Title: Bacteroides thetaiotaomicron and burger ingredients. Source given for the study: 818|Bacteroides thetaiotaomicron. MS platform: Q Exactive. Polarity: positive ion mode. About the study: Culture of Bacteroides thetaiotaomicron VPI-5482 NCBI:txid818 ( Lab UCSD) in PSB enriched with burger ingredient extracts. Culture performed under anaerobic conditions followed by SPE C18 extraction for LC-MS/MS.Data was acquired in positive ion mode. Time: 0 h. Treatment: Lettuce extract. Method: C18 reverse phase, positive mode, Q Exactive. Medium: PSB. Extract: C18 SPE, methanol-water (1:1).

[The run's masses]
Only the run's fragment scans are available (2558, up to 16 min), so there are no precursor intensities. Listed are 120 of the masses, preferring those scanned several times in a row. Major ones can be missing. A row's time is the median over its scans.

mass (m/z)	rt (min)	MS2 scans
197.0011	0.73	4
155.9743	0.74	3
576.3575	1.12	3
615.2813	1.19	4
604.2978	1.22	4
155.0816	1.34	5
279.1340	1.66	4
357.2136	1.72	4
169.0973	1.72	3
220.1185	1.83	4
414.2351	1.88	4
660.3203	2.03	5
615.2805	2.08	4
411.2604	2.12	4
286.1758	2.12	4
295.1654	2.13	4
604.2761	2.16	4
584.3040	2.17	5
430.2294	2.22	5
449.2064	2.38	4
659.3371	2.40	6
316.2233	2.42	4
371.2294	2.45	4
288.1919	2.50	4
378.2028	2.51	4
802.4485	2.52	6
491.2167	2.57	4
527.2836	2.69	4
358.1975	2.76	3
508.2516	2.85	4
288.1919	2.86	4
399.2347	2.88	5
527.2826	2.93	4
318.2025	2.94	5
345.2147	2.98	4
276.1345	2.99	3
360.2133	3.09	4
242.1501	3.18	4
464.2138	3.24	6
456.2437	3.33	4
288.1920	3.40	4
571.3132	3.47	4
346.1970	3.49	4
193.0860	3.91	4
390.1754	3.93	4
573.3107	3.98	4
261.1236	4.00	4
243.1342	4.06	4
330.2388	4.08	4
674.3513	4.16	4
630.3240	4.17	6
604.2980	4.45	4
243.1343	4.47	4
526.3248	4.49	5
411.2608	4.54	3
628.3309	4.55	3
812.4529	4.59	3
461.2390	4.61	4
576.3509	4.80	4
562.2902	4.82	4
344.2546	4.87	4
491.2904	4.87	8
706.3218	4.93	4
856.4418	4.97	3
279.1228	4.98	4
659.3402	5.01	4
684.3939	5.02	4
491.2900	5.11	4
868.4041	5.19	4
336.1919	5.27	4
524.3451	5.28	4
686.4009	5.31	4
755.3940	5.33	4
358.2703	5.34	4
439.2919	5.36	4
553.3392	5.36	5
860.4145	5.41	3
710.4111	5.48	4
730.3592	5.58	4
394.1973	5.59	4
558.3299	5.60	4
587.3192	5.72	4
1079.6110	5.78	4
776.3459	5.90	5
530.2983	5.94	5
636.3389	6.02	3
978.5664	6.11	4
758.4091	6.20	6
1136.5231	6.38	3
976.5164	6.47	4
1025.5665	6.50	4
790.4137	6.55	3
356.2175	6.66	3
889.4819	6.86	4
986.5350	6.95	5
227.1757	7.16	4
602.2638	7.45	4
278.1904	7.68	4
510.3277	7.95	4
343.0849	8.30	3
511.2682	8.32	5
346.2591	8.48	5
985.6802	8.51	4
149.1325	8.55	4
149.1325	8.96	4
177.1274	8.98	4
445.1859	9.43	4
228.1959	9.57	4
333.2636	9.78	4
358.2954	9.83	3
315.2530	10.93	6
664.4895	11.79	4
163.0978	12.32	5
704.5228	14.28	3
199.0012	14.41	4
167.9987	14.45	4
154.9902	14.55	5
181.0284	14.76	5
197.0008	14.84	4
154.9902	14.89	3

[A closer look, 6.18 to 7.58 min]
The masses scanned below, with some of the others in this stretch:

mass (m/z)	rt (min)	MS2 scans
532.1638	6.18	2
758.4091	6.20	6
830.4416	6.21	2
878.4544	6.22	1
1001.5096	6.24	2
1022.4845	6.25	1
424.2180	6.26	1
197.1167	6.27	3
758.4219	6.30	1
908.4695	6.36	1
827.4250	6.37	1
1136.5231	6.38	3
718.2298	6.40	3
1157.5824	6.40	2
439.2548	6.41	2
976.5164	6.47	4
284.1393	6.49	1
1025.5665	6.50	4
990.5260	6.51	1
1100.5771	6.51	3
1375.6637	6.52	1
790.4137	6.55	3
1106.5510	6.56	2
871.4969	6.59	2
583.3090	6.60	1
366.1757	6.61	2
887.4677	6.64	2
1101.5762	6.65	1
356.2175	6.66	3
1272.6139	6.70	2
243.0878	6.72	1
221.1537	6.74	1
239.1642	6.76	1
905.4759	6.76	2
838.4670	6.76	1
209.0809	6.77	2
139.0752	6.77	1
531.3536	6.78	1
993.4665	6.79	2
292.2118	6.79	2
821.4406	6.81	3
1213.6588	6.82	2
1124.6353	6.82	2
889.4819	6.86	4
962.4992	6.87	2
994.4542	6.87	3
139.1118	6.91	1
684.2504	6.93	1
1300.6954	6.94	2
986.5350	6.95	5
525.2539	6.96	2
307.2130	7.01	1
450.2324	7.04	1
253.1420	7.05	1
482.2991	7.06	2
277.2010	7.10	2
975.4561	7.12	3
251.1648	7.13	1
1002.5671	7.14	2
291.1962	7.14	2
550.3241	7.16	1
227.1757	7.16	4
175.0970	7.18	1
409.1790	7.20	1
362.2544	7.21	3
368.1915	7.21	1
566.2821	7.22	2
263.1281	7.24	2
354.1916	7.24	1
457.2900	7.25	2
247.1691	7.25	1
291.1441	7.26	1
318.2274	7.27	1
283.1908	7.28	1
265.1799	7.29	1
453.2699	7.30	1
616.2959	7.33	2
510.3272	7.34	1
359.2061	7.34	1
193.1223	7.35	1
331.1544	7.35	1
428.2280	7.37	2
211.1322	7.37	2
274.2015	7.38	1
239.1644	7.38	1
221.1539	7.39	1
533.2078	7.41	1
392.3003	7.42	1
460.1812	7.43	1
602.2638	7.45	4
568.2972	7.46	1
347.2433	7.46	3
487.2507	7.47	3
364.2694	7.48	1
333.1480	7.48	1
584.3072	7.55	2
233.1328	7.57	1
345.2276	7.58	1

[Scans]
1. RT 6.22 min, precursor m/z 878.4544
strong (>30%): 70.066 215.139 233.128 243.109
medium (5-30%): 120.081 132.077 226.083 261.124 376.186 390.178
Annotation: Fragments with one fitting formula: 120.081 C8H10N+, 70.066 C4H8N+. Possible markers: 120.081 (phenylalanine immonium), 70.066 (proline immonium).

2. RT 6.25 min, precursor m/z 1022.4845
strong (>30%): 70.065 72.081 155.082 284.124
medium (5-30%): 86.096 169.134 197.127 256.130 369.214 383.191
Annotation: Fragments with one fitting formula: 169.134 C9H17N2O+, 155.082 C7H11N2O2+, 86.096 C5H12N+, 72.081 C4H10N+, 70.065 C4H8N+. Possible markers: 86.096 (leucine or isoleucine immonium), 70.065 (proline immonium).

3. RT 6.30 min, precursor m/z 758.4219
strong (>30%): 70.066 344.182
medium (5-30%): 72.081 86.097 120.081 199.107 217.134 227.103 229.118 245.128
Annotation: Fragments with one fitting formula: 120.081 C8H10N+, 86.097 C5H12N+, 72.081 C4H10N+, 70.066 C4H8N+. Possible markers: 70.066 (proline immonium).

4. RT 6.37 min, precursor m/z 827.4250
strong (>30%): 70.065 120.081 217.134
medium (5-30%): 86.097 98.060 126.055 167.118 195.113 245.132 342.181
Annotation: Fragments with one fitting formula: 167.118 C9H15N2O+, 126.055 C6H8NO2+, 120.081 C8H10N+, 98.060 C5H8NO+, 86.097 C5H12N+, 70.065 C4H8N+. Possible markers: 120.081 (phenylalanine immonium), 86.097 (leucine or isoleucine immonium), 70.065 (proline immonium).

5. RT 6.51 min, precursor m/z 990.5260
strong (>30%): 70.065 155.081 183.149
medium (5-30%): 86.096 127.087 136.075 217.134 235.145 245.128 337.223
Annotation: C50H72N9O12+; most likely C50H71N9O12 as [M+H]+. No structure assigned. Confidence 0.89.
Peak assignments:
- 245.128 C14H17N2O2+
- 235.145 C13H19N2O2+
- 217.134 C13H17N2O+
- 183.149 C10H19N2O+
- 155.081 C7H11N2O2+
- 136.075 C8H10NO+
- 127.087 C6H11N2O+
- 86.096 C5H12N+
- 70.065 C4H8N+

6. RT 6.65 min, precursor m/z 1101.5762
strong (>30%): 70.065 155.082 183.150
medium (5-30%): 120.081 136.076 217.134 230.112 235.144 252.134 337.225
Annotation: C55H78N11O13+; most likely C55H77N11O13 as [M+H]+. No structure assigned. The selected precursor is its M+1 isotope peak. Confidence 0.81.

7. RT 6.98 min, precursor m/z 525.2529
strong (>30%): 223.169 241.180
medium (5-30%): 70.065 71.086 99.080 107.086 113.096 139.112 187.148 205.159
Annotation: Formula candidates: C28H37N4O4S+ 0.12. Fragments with one fitting formula: 139.112 C9H15O+, 113.096 C7H13O+, 107.086 C8H11+, 99.080 C6H11O+, 71.086 C5H11+, 70.065 C4H8N+. Possible markers: 70.065 (proline immonium).

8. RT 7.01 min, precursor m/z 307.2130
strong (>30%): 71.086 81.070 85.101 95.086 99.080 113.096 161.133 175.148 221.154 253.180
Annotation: Formula candidates: C16H27N4O2+ 0.22. Fragments with one fitting formula: 161.133 C12H17+, 113.096 C7H13O+, 99.080 C6H11O+, 95.086 C7H11+, 85.101 C6H13+, 81.070 C6H9+, 71.086 C5H11+.

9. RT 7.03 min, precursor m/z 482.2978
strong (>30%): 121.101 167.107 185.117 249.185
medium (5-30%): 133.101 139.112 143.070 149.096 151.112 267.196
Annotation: Formula candidates: C22H44NO10+ 0.12. Fragments with one fitting formula: 151.112 C10H15O+, 149.096 C10H13O+, 143.070 C7H11O3+, 139.112 C9H15O+, 133.101 C10H13+, 121.101 C9H13+.

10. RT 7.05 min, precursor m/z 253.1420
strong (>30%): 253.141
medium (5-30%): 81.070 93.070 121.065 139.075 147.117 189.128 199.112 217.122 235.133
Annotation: Fragments with one fitting formula: 147.117 C11H15+, 121.065 C8H9O+, 93.070 C7H9+, 81.070 C6H9+.

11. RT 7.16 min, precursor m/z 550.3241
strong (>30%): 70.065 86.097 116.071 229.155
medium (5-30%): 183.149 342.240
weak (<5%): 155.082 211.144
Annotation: Ion formula probably C27H44N5O7+. The call may need more than this one scan. Confidence 0.62.
Peak assignments:
- 229.155 C11H21N2O3+
- 211.144 C11H19N2O2+
- 183.149 C10H19N2O+
- 155.082 C7H11N2O2+
- 116.071 C5H10NO2+
- 86.097 C5H12N+
- 70.065 C4H8N+

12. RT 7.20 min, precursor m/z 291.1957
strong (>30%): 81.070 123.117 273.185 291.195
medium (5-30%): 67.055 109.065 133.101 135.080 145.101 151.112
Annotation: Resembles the [M+H-H2O]+ spectrum of FA 18:3;O2 (m/z 293.2111); the precursor differs by -H2. (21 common, 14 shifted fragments) Ion formula C18H27O3+. The formula is firmer than the structure.
Peak assignments:
- 291.195 precursor
- 273.185 C18H25O2+ (H2O lost)
- 151.112 C10H15O+
- 145.101 C11H13+
- 135.080 C9H11O+
- 133.101 C10H13+
- 123.117 C9H15+
- 109.065 C7H9O+
- 81.070 C6H9+
- 67.055 C5H7+

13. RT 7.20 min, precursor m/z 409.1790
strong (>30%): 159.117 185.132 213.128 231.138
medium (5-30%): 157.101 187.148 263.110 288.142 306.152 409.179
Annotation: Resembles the [M+H]+ spectrum of Dehydrocostuslacton-Cysteine (C=C1CCC2C(CSCC(N)C(=O)O)C(=O)OC2C2C(=C)CCC12, m/z 352.1577); the precursor differs by +C2H3NO. 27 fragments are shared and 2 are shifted. So [M+H]+ of C20H28N2O5S. The scaffold is a hypothesis.
Peak assignments:
- 409.179 precursor
- 306.152 C17H24NO2S+
- 288.142 C17H22NOS+
- 263.110 C15H19O2S+
- 231.138 C15H19O2+
- 213.128 C15H17O+
- 187.148 C14H19+
- 185.132 C14H17+
- 159.117 C12H15+
- 157.101 C12H13+

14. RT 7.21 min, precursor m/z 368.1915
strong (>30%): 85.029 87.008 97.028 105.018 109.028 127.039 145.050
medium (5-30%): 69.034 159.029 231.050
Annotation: C15H30NO9+; most likely C15H26O9 as [M+NH4]+. No structure assigned. Confidence 1.00.
Possible structures for C15H26O9 [M+NH4]+ (probability):
- CCCCCCOC1OC(COC(=O)CC(=O)O)C(O)C(O)C1O (in silico) (0.18)
- none of these (0.82)
Peak assignments:
- 159.029 C6H7O5+
- 145.050 C6H9O4+
- 127.039 C6H7O3+
- 109.028 C6H5O2+
- 105.018 C3H5O4+
- 97.028 C5H5O2+
- 87.008 C3H3O3+
- 85.029 C4H5O2+
- 69.034 C4H5O+

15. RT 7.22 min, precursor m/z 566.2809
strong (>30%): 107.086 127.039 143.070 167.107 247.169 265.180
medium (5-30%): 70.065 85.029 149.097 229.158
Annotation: Formula candidates: C25H44NO13+ 0.89. If C25H44NO13+: peaks explained: 265.180 C16H25O3+, 247.169 C16H23O2+, 229.158 C16H21O+, 167.107 C10H15O2+, 149.097 C10H13O+, 143.070 C7H11O3+, 127.039 C6H7O3+, 107.086 C8H11+, 85.029 C4H5O2+.

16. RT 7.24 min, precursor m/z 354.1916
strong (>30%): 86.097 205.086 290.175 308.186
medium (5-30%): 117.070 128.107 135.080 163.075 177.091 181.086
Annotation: C18H28NO6+; most likely C18H27NO6 as [M+H]+. No structure assigned. Confidence 0.95.
Possible structures for C18H27NO6 [M+H]+ (probability):
- CCC(C)C(NC(=O)CC1CCC(=O)C1CC=CCC(=O)O)C(=O)O (0.47)
- none of these (0.53)
Peak assignments:
- 308.186 C17H26NO4+ (CH2O2 lost)
- 290.175 C17H24NO3+ (CH2O2 + H2O lost)
- 205.086 C12H13O3+
- 181.086 C10H13O3+
- 177.091 C11H13O2+
- 163.075 C10H11O2+
- 135.080 C9H11O+
- 128.107 C7H14NO+
- 117.070 C9H9+
- 86.097 C5H12N+

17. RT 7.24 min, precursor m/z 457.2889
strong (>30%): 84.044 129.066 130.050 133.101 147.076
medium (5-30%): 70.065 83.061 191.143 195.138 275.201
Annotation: Ion formula probably C23H41N2O7+. Confidence 0.53.
Peak assignments:
- 275.201 C18H27O2+
- 195.138 C12H19O2+
- 191.143 C13H19O+
- 147.076 C5H11N2O3+
- 133.101 C10H13+
- 130.050 C5H8NO3+
- 129.066 C5H9N2O2+
- 84.044 C4H6NO+
- 83.061 C4H7N2+
- 70.065 C4H8N+

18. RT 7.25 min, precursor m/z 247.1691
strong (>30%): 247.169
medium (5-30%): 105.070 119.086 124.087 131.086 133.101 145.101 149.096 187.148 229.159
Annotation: The ion is C16H23O2+. Confidence 1.00.
Peak assignments:
- 247.169 precursor
- 229.159 C16H21O+ (H2O lost)
- 187.148 C14H19+ (C2H4O2 lost)
- 149.096 C10H13O+ (C6H10O lost)
- 145.101 C11H13+
- 133.101 C10H13+
- 131.086 C10H11+
- 119.086 C9H11+
- 105.070 C8H9+

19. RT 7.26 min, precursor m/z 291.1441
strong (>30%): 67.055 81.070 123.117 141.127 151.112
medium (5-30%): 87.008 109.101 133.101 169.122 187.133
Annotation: C13H23O7+; most likely C13H22O7 as [M+H]+. No structure assigned. Confidence 0.99.
Peak assignments:
- 187.133 C10H19O3+
- 169.122 C10H17O2+
- 151.112 C10H15O+
- 141.127 C9H17O+
- 133.101 C10H13+
- 123.117 C9H15+
- 109.101 C8H13+
- 87.008 C3H3O3+
- 81.070 C6H9+
- 67.055 C5H7+

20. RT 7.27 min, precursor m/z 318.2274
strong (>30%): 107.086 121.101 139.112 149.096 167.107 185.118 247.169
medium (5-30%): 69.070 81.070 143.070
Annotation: C16H32NO5+; most likely C16H28O5 as [M+NH4]+. No structure assigned. Confidence 0.97.
Peak assignments:
- 247.169 C16H23O2+
- 185.118 C10H17O3+
- 167.107 C10H15O2+
- 149.096 C10H13O+
- 143.070 C7H11O3+
- 139.112 C9H15O+
- 121.101 C9H13+
- 107.086 C8H11+
- 81.070 C6H9+
- 69.070 C5H9+

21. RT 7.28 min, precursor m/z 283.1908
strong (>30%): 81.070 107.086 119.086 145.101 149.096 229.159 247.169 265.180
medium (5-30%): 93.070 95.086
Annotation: Comes out with scan 20, and together they fit one molecule, C16H28O5, as [M+NH4]+ there and [M+H-H2O]+ here. So this ion is probably C16H27O4+.
Peak assignments:
- 265.180 C16H25O3+ (H2O lost)
- 247.169 C16H23O2+ (2 H2O lost)
- 229.159 C16H21O+ (3 H2O lost)
- 149.096 C10H13O+
- 145.101 C11H13+
- 119.086 C9H11+
- 107.086 C8H11+
- 95.086 C7H11+
- 93.070 C7H9+
- 81.070 C6H9+

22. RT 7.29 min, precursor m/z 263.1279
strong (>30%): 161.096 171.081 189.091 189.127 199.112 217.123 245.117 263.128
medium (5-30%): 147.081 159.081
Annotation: C15H19O4+; most likely C15H18O4 as [M+H]+. No structure assigned. Confidence 0.83. Likely class: Prenol lipids.
Peak assignments:
- 263.128 precursor
- 245.117 C15H17O3+ (H2O lost)
- 217.123 C14H17O2+ (CH2O2 lost)
- 199.112 C14H15O+ (CH2O2 + H2O lost)
- 189.127 C13H17O+ (C2H2O3 lost)
- 189.091 C12H13O2+ (C3H6O2 lost)
- 171.081 C12H11O+ (C3H8O3 lost)
- 161.096 C11H13O+
- 159.081 C11H11O+
- 147.081 C10H11O+

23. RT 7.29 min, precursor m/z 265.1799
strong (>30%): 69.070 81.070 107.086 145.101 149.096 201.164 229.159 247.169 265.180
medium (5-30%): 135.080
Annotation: Comes out with scan 20, and the two masses fit one molecule, C16H28O5, as [M+NH4]+ there and [M+H-2H2O]+ here. So this ion is probably C16H25O3+.
Peak assignments:
- 265.180 precursor
- 247.169 C16H23O2+ (H2O lost)
- 229.159 C16H21O+ (2 H2O lost)
- 201.164 C15H21+ (CH2O2 + H2O lost)
- 149.096 C10H13O+
- 145.101 C11H13+
- 135.080 C9H11O+
- 107.086 C8H11+
- 81.070 C6H9+
- 69.070 C5H9+

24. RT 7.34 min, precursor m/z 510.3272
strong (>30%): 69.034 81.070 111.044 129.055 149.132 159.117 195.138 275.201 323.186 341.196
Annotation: Fragments with one fitting formula: 159.117 C12H15+, 149.132 C11H17+, 129.055 C6H9O3+, 111.044 C6H7O2+, 81.070 C6H9+, 69.034 C4H5O+.

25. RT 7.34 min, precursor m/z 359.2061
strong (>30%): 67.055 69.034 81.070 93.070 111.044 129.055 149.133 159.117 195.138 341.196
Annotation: The ion is C18H31O7+. Confidence 0.90.
Peak assignments:
- 341.196 C18H29O6+ (H2O lost)
- 195.138 C12H19O2+
- 159.117 C12H15+
- 149.133 C11H17+
- 129.055 C6H9O3+
- 111.044 C6H7O2+
- 93.070 C7H9+
- 81.070 C6H9+
- 69.034 C4H5O+
- 67.055 C5H7+

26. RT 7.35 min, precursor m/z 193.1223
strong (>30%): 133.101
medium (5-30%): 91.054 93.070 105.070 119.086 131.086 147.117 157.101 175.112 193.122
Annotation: The ion is C12H17O2+. Confidence 1.00.
Peak assignments:
- 193.122 precursor
- 175.112 C12H15O+ (H2O lost)
- 157.101 C12H13+ (2 H2O lost)
- 147.117 C11H15+ (CH2O2 lost)
- 133.101 C10H13+ (C2H4O2 lost)
- 131.086 C10H11+ (C2H6O2 lost)
- 119.086 C9H11+ (C3H6O2 lost)
- 105.070 C8H9+ (C4H8O2 lost)
- 93.070 C7H9+
- 91.054 C7H7+

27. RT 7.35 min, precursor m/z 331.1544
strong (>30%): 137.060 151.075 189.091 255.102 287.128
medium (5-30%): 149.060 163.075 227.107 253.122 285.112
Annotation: The ion is C19H23O5+. Confidence 1.00.
Peak assignments:
- 287.128 C17H19O4+ (C2H4O lost)
- 285.112 C17H17O4+ (C2H6O lost)
- 255.102 C16H15O3+ (C3H8O2 lost)
- 253.122 C17H17O2+ (C2H6O3 lost)
- 227.107 C15H15O2+
- 189.091 C12H13O2+
- 163.075 C10H11O2+
- 151.075 C9H11O2+
- 149.060 C9H9O2+
- 137.060 C8H9O2+

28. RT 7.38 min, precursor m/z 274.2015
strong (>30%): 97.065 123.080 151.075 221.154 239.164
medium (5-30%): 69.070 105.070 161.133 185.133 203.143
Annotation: C14H28NO4+; most likely C14H24O4 as [M+NH4]+. No structure assigned. Confidence 0.99.
Peak assignments:
- 239.164 C14H23O3+ (H2O + NH3 lost)
- 221.154 C14H21O2+ (2 H2O + NH3 lost)
- 203.143 C14H19O+
- 185.133 C14H17+
- 161.133 C12H17+
- 123.080 C8H11O+
- 105.070 C8H9+
- 97.065 C6H9O+
- 69.070 C5H9+

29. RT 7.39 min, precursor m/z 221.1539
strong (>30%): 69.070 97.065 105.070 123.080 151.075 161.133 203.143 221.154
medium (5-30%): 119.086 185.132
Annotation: Appears at about the same time as scan 28, and the two masses fit one molecule, C14H24O4, as [M+NH4]+ there and [M+H-2H2O]+ here. That would make the ion C14H21O2+.
Peak assignments:
- 221.154 precursor
- 203.143 C14H19O+ (H2O lost)
- 185.132 C14H17+ (2 H2O lost)
- 161.133 C12H17+ (C2H4O2 lost)
- 151.075 C9H11O2+ (C5H10 lost)
- 123.080 C8H11O+ (C6H10O lost)
- 119.086 C9H11+
- 105.070 C8H9+
- 97.065 C6H9O+
- 69.070 C5H9+

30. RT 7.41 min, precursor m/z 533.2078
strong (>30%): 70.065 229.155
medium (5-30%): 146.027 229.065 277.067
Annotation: Ion formula probably C22H37N4O7S2+. Confidence 0.80.
Peak assignments:
- 229.155 C11H21N2O3+
- 146.027 C5H8NO2S+
- 70.065 C4H8N+

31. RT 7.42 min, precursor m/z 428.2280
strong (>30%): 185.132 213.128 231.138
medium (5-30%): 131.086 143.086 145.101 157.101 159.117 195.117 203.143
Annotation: C21H34NO8+; most likely C21H30O8 as [M+NH4]+. No structure assigned. Confidence 0.99.
Peak assignments:
- 231.138 C15H19O2+
- 213.128 C15H17O+
- 203.143 C14H19O+
- 195.117 C15H15+
- 185.132 C14H17+
- 159.117 C12H15+
- 157.101 C12H13+
- 145.101 C11H13+
- 143.086 C11H11+
- 131.086 C10H11+

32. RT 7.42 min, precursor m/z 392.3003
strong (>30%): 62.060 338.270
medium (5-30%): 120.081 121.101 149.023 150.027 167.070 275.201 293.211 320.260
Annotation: Formula candidates: C20H42NO6+ 0.65. If C20H42NO6+: assigned product ions: 338.270 C20H36NO3+, 293.211 C18H29O3+, 275.201 C18H27O2+, 167.070 C9H11O3+, 121.101 C9H13+. Precursor loses 3 H2O to 338.270.

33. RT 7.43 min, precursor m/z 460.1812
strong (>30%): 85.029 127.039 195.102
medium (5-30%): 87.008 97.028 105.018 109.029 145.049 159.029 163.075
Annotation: The ion is C20H30NO11+. Confidence 1.00.
Peak assignments:
- 195.102 C11H15O3+
- 163.075 C10H11O2+
- 159.029 C6H7O5+
- 145.049 C6H9O4+
- 127.039 C6H7O3+
- 109.029 C6H5O2+
- 105.018 C3H5O4+
- 97.028 C5H5O2+
- 87.008 C3H3O3+
- 85.029 C4H5O2+

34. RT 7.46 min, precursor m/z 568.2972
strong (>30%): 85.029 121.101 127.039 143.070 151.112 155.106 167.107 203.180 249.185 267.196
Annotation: Formula candidates: C25H46NO13+ 0.85. If C25H46NO13+: peaks explained: 267.196 C16H27O3+, 249.185 C16H25O2+, 203.180 C15H23+, 167.107 C10H15O2+, 155.106 C9H15O2+, 151.112 C10H15O+, 143.070 C7H11O3+, 127.039 C6H7O3+, 121.101 C9H13+, 85.029 C4H5O2+.

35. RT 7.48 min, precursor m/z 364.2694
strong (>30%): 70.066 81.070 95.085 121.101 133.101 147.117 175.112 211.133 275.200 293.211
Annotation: Ion formula probably C18H38NO6+. Confidence 0.79.
Peak assignments:
- 293.211 C18H29O3+
- 275.200 C18H27O2+
- 175.112 C12H15O+
- 147.117 C11H15+
- 133.101 C10H13+
- 121.101 C9H13+
- 95.085 C7H11+
- 81.070 C6H9+

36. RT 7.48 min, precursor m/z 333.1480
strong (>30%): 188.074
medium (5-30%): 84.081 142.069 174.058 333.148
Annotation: C14H25N2O5S+; most likely C14H24N2O5S as [M+H]+. No structure assigned. Confidence 0.98.
Peak assignments:
- 333.148 precursor
- 188.074 C8H14NO2S+
- 174.058 C7H12NO2S+
- 142.069 C7H12NS+
- 84.081 C5H10N+

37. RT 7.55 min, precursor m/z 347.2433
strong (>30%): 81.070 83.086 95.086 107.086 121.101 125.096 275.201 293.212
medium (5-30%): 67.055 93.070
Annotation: C18H35O6+; most likely C18H34O6 as [M+H]+. No structure assigned. Confidence 0.96.
Peak assignments:
- 293.212 C18H29O3+ (3 H2O lost)
- 275.201 C18H27O2+
- 125.096 C8H13O+
- 121.101 C9H13+
- 107.086 C8H11+
- 95.086 C7H11+
- 93.070 C7H9+
- 83.086 C6H11+
- 81.070 C6H9+
- 67.055 C5H7+

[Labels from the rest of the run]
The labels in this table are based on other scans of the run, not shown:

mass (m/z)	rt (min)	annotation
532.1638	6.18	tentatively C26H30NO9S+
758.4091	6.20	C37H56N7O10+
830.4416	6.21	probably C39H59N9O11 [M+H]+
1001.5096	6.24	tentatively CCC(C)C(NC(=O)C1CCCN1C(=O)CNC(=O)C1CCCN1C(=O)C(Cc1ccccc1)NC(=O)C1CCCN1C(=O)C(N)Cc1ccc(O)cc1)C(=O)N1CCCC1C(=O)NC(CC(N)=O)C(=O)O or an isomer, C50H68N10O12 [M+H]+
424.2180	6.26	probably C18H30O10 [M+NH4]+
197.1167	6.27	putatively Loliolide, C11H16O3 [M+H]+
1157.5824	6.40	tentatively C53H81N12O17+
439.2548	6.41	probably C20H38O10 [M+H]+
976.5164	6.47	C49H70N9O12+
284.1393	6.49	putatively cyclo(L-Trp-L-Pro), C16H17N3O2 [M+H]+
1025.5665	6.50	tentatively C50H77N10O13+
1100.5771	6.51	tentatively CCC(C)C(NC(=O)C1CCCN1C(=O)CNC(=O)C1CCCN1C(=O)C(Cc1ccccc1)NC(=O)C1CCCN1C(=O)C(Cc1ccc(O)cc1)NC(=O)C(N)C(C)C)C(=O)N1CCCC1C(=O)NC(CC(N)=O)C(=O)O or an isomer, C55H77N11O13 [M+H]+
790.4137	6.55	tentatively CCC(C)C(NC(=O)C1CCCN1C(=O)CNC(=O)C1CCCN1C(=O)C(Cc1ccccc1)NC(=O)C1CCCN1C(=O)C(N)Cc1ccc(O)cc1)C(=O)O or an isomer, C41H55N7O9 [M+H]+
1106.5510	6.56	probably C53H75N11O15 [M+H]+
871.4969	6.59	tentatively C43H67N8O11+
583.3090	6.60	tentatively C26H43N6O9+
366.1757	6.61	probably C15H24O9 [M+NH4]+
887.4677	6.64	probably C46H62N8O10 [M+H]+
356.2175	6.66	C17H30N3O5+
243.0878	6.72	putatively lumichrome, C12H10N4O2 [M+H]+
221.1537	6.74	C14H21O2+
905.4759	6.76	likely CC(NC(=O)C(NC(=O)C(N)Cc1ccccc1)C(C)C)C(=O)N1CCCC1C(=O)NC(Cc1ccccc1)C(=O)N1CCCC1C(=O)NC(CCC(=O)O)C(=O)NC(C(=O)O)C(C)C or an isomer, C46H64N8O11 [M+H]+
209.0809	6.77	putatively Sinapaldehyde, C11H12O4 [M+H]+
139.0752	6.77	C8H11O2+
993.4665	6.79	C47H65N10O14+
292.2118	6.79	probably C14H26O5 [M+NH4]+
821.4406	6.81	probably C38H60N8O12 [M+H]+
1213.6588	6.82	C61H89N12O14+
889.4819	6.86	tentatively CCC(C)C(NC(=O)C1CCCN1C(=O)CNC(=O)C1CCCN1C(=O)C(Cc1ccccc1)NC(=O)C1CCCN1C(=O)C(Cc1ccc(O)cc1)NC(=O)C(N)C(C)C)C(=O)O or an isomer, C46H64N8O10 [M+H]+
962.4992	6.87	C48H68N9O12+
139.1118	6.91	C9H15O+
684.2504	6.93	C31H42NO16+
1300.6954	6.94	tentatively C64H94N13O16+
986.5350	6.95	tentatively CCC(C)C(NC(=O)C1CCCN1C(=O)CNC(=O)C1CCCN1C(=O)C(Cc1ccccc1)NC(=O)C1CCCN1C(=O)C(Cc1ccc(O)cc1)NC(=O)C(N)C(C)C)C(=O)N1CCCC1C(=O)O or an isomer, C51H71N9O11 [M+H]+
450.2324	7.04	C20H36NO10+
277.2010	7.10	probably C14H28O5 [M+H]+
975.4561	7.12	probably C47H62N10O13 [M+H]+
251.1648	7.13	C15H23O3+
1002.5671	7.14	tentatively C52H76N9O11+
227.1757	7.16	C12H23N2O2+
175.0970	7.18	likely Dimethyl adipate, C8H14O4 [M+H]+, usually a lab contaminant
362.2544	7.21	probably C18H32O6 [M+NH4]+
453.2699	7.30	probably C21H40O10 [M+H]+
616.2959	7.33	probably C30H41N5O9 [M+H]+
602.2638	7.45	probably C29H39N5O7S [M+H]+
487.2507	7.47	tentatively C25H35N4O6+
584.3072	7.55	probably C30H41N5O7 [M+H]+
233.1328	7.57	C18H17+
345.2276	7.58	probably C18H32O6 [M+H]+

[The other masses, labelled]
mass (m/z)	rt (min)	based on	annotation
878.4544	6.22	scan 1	no label
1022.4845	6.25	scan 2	no label
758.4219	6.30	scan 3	no label
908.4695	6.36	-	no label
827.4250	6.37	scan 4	no label
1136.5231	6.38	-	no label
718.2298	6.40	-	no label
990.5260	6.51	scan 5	probably C50H71N9O12 [M+H]+
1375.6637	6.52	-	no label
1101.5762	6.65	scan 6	perhaps an isotope peak of C55H78N11O13+
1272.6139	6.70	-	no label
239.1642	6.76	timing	probably [M+H-2H2O]+ of the molecule that gives 292.2118 (C14H26O5)
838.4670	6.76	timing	probably [M+NH4]+ of the molecule that gives 821.4406 (C38H60N8O12)
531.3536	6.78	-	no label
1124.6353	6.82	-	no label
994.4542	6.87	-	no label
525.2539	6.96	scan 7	no label
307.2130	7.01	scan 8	no label
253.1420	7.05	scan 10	no label
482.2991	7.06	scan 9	no label
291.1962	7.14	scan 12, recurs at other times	C18H27O3+ (perhaps background, or a peak's tail)
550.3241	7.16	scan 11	tentatively C27H44N5O7+
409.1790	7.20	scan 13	probably C20H28N2O5S [M+H]+
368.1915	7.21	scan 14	probably C15H26O9 [M+NH4]+
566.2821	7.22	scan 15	no label
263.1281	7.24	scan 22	probably C15H18O4 [M+H]+
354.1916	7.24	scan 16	probably C18H27NO6 [M+H]+
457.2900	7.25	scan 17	tentatively C23H41N2O7+
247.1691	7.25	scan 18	C16H23O2+
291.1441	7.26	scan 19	probably C13H22O7 [M+H]+
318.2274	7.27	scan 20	probably C16H28O5 [M+NH4]+
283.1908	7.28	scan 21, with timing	probably [M+H-H2O]+ of the molecule that gives 318.2274 (C16H28O5)
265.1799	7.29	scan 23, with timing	probably [M+H-2H2O]+ of the molecule that gives 318.2274 (C16H28O5)
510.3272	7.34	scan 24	no label
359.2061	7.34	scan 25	C18H31O7+
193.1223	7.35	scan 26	C12H17O2+
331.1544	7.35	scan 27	C19H23O5+
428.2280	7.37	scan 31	probably C21H30O8 [M+NH4]+
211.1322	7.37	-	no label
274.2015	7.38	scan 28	probably C14H24O4 [M+NH4]+
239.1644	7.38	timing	probably [M+H-H2O]+ of the molecule that gives 274.2015 (C14H24O4)
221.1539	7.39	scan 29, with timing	probably [M+H-2H2O]+ of the molecule that gives 274.2015 (C14H24O4)
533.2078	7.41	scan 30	tentatively C22H37N4O7S2+
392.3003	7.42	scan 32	no label
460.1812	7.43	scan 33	C20H30NO11+
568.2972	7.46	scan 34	no label
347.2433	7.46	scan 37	probably C18H34O6 [M+H]+
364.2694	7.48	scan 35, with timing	probably [M+NH4]+ of the molecule that gives 347.2433 (C18H34O6)
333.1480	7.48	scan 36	probably C14H24N2O5S [M+H]+

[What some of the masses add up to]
- At 6.79 min, 2 masses probably come from one molecule, C14H26O5: 292.2118 [M+NH4]+ and 239.1642 [M+H-2H2O]+.
- At 6.81 min, 2 masses probably come from one molecule, C38H60N8O12: 821.4406 [M+H]+ and 838.4670 [M+NH4]+.
- At 7.27 min, 3 masses probably come from one molecule, C16H28O5: 318.2274 [M+NH4]+, 283.1908 [M+H-H2O]+ and 265.1799 [M+H-2H2O]+.
- At 7.38 min, 3 masses probably come from one molecule, C14H24O4: 274.2015 [M+NH4]+, 239.1644 [M+H-H2O]+ and 221.1539 [M+H-2H2O]+.
- At 7.46 min, 2 masses probably come from one molecule, C18H34O6: 347.2433 [M+H]+ and 364.2694 [M+NH4]+.